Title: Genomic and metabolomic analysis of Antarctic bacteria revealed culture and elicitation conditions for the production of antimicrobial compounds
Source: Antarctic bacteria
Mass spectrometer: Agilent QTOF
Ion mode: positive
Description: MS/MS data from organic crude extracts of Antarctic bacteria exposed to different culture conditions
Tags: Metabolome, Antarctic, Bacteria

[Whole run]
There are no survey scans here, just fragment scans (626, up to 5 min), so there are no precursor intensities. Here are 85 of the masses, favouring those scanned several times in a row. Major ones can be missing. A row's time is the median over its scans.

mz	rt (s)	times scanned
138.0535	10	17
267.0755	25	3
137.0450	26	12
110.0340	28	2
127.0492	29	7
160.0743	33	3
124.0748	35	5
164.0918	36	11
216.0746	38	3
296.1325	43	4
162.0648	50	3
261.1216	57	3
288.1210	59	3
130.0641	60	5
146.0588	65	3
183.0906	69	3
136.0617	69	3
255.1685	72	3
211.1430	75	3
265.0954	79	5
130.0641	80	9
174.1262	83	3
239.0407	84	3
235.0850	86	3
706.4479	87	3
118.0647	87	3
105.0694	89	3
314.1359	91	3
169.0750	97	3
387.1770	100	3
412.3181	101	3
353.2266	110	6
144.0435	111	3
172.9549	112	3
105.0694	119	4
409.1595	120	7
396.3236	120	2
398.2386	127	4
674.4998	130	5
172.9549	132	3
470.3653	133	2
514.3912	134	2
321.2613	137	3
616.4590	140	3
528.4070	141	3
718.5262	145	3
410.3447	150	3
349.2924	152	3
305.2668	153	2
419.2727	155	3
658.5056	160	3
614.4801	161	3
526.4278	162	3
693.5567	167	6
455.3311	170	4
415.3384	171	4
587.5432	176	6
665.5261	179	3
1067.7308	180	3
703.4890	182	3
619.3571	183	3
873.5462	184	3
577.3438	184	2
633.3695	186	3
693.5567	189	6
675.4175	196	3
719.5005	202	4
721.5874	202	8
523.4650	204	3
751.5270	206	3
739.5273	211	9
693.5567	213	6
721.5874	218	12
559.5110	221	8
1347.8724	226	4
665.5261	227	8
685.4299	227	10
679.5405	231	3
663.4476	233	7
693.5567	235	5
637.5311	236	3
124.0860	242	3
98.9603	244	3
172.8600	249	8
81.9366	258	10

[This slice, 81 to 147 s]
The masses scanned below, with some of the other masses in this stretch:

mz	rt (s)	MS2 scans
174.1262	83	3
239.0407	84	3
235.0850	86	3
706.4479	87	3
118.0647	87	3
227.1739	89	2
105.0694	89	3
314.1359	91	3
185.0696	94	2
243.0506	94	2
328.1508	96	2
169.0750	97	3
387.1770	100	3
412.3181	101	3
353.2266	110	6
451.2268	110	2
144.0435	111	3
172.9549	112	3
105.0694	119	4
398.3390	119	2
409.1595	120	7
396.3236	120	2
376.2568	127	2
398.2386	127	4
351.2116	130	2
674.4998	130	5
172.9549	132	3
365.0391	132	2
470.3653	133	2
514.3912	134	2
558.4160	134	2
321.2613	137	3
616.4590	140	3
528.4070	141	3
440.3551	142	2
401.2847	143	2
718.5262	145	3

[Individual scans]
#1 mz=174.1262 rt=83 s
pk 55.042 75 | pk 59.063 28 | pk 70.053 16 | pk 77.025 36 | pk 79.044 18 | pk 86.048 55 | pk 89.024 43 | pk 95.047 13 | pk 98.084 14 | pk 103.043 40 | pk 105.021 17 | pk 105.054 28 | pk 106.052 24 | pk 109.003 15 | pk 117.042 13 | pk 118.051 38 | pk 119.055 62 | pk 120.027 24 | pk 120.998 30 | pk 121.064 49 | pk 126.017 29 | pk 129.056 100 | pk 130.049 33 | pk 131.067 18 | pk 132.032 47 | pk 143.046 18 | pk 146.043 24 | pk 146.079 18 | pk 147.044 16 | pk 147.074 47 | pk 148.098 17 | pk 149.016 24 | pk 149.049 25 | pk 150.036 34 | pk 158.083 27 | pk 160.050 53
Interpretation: Tentative composition C12H16N+. This scan alone may not settle the call. Much of the strong signal is not assigned to this ion.

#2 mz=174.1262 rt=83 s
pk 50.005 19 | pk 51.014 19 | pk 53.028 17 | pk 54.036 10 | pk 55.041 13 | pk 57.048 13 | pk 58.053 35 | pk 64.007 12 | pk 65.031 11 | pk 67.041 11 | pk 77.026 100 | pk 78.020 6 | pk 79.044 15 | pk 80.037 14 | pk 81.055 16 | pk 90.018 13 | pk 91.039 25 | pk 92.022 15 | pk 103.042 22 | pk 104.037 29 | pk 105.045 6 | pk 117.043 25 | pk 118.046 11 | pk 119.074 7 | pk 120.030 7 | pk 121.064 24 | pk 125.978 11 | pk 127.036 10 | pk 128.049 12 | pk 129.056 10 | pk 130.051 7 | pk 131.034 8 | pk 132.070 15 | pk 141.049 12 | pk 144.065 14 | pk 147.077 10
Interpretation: Tentative composition C12H16N+. This scan alone may not settle the call. Much of the strong signal is not assigned to this ion.

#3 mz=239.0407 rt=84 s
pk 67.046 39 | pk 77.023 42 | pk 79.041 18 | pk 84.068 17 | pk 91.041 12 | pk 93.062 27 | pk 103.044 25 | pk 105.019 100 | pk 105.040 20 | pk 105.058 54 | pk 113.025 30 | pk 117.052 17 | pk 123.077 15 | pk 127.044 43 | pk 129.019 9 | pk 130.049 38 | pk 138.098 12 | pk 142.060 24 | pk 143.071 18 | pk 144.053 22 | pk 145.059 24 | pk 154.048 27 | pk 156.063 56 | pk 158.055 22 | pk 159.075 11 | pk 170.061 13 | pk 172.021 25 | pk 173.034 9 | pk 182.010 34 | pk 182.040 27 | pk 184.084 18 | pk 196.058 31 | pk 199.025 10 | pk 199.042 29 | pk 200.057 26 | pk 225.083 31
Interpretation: Neutral losses: HPO3 to 159.075. Low-mass fragments fit 77.023 C2H5O3+. Formula: undetermined. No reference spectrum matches.

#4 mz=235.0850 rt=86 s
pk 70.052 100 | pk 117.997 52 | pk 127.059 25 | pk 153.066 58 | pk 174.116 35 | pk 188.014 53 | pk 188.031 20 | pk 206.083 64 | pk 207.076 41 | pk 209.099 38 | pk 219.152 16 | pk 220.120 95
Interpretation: Composition C15H11N2O+; not identified further. This scan alone may not settle the call.

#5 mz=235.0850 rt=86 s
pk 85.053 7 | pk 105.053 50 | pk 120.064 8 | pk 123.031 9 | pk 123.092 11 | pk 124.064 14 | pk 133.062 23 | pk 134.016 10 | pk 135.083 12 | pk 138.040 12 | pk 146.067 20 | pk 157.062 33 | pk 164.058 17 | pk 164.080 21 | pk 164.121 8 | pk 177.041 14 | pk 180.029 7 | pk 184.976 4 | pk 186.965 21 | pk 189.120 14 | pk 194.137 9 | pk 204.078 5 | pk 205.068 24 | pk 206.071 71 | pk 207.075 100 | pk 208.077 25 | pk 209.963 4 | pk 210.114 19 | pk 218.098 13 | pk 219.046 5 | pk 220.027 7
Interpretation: Composition C15H11N2O+; not identified further. This scan alone may not settle the call.

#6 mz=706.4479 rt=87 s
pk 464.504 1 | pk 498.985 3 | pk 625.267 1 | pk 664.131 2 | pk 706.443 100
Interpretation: Tentative composition C39H64NO10+. This scan alone may not settle the call.

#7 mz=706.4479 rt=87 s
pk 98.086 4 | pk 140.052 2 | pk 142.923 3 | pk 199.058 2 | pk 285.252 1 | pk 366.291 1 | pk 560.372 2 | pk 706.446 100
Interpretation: Tentative composition C39H64NO10+. This scan alone may not settle the call.

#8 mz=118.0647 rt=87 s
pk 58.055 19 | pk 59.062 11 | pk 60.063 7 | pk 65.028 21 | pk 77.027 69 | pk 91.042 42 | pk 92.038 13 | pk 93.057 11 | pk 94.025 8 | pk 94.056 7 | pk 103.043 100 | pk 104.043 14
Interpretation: Composition C8H8N+; not identified further. This scan alone may not settle the call.

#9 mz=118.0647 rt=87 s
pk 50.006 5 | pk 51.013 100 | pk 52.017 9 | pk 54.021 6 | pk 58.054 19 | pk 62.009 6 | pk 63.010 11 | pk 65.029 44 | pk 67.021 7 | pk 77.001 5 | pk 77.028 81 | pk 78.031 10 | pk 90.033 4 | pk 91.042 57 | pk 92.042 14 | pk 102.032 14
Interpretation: Tentative composition C8H8N+. Much of the strong signal is not assigned to this ion.

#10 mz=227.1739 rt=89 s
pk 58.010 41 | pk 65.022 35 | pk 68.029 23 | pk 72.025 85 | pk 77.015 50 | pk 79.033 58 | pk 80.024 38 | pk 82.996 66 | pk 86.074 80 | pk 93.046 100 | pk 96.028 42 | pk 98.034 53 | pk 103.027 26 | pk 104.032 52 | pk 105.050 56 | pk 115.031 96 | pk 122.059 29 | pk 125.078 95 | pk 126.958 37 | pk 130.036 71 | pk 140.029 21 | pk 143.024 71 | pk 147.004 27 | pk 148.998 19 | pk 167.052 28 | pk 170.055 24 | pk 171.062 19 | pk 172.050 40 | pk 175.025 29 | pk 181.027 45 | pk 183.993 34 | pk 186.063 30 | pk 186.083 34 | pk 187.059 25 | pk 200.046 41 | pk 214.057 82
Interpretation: Tentative composition C12H23N2O2+. This scan alone may not settle the call. Much of the strong signal is not assigned to this ion.

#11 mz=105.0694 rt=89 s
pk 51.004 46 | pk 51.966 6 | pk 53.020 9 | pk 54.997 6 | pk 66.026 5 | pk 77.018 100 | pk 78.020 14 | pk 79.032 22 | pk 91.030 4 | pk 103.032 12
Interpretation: Tentative composition C8H9+. This scan alone may not settle the call. Much of the strong signal is not assigned to this ion.

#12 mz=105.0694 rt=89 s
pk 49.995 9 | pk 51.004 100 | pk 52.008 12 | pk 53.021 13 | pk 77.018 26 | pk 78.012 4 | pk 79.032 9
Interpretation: Composition C8H9+; not identified further. This scan alone may not settle the call. Much of the strong signal is not assigned to this ion.

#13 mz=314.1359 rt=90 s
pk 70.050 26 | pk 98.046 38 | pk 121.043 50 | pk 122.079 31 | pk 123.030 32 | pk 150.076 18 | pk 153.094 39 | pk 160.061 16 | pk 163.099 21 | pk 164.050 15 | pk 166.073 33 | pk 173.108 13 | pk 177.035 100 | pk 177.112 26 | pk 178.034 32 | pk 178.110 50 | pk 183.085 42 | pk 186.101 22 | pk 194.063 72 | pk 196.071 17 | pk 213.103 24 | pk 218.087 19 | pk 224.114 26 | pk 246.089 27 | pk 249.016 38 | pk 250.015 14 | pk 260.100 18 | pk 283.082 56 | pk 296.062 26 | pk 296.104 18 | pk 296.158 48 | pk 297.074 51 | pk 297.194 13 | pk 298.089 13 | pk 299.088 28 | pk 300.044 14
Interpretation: Tentative composition C18H20NO4+. This scan alone may not settle the call.

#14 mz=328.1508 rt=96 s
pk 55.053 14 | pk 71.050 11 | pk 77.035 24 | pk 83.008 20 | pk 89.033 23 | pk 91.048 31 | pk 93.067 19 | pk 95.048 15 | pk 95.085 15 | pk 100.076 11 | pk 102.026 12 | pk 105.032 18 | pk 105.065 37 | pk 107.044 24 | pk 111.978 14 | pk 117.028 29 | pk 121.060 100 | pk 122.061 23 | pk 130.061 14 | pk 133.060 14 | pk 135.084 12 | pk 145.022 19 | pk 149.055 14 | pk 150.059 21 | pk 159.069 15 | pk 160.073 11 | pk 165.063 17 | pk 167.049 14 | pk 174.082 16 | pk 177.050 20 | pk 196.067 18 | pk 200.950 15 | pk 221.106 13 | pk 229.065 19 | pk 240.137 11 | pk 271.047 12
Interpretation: Low-mass fragments fit 71.050 C4H7O+, 55.053 C4H7+. Formula: undetermined. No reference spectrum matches.

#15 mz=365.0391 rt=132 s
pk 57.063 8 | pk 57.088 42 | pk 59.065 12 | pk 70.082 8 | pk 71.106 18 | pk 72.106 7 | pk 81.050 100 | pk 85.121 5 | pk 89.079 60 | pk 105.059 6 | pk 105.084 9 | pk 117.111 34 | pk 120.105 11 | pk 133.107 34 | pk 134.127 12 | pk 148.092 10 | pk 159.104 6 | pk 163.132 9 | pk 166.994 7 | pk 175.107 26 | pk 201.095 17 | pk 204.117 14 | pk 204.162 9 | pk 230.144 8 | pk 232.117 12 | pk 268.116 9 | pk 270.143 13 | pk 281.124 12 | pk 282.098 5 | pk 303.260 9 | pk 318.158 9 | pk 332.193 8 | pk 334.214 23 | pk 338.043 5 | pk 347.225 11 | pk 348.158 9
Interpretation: Low-mass fragments fit 163.132 C8H19O3+, 134.127 C5H16N3O+. Formula: undetermined. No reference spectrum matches.

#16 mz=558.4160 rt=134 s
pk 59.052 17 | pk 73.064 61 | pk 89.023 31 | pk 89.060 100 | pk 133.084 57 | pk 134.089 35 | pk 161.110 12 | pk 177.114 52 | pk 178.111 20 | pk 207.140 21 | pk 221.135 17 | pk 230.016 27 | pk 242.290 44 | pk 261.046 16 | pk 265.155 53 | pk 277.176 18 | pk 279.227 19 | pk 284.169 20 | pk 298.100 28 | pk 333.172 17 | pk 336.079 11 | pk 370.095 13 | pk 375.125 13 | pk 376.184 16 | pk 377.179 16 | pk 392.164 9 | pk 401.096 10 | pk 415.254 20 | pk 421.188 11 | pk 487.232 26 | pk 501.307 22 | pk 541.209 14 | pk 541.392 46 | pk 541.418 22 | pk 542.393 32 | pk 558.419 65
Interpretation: Tentative composition C27H60NO10+. This scan alone may not settle the call.
Peaks: 558.419 = precursor; 542.393 = C26H56NO10+ loss of CH4; 541.392 = C27H57O10+ loss of NH3; 415.254 = C18H39O10+; 284.169 = C11H26NO7+; 277.176 = C17H25O3+; 265.155 = C19H21O+; 221.135 = C10H21O5+; 133.084 = C6H13O3+; 89.060 = C4H9O2+; 89.023 = C3H5O3+; 73.064 = C4H9O+

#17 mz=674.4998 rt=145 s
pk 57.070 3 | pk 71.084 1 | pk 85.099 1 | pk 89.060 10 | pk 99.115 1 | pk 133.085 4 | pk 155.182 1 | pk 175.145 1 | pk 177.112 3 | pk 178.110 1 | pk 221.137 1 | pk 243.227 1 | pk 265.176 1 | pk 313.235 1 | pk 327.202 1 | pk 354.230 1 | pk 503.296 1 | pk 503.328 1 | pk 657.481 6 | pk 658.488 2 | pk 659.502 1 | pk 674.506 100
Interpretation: Tentatively CCCCCCCCCCCOCCOCCOCCOCCOCCOCCOCCOCCOCCOCCOCCO or a related isomer (C33H68O12, [M+NH4]+).
Peaks: 674.506 = precursor; 657.481 = C33H69O12+ loss of NH3; 354.230 = C19H32NO5+; 327.202 = C14H31O8+; 313.235 = C18H33O4+; 265.176 = C16H25O3+; 221.137 = C10H21O5+; 177.112 = C8H17O4+; 133.085 = C6H13O3+; 99.115 = C7H15+; 89.060 = C4H9O2+; 71.084 = C5H11+; 57.070 = C4H9+

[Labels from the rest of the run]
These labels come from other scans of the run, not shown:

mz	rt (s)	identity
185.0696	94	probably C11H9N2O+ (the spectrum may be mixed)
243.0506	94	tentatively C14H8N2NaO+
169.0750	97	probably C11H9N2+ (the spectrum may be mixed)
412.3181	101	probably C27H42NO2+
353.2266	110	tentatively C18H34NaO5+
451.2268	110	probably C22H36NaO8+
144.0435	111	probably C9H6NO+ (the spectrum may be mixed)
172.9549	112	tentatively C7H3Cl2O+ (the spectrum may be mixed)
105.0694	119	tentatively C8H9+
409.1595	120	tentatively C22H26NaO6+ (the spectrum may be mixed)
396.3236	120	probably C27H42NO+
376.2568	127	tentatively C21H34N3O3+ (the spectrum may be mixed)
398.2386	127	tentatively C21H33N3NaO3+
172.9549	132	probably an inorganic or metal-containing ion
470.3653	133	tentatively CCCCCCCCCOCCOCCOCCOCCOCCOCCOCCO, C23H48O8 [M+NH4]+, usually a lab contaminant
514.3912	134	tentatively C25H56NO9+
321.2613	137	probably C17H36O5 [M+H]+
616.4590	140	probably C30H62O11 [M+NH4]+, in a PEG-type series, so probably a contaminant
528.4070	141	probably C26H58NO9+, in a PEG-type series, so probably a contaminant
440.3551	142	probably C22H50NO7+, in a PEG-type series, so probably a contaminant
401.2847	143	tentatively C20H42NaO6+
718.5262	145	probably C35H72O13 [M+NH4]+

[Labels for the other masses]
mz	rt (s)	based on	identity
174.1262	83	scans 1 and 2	tentatively C12H16N+ (the spectrum may be mixed)
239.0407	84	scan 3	unknown
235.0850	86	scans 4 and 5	probably C15H11N2O+
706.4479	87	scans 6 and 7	tentatively C39H64NO10+
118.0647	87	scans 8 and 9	probably C8H8N+
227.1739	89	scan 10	tentatively C12H23N2O2+ (the spectrum may be mixed)
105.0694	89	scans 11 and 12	tentatively C8H9+ (the spectrum may be mixed)
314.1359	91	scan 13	tentatively C18H20NO4+
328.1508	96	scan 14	unknown
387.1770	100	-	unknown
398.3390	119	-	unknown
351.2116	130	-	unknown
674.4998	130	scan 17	tentatively CCCCCCCCCCCOCCOCCOCCOCCOCCOCCOCCOCCOCCOCCOCCO or an isomer, C33H68O12 [M+NH4]+, usually a lab contaminant
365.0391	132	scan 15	unknown
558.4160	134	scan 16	tentatively C27H60NO10+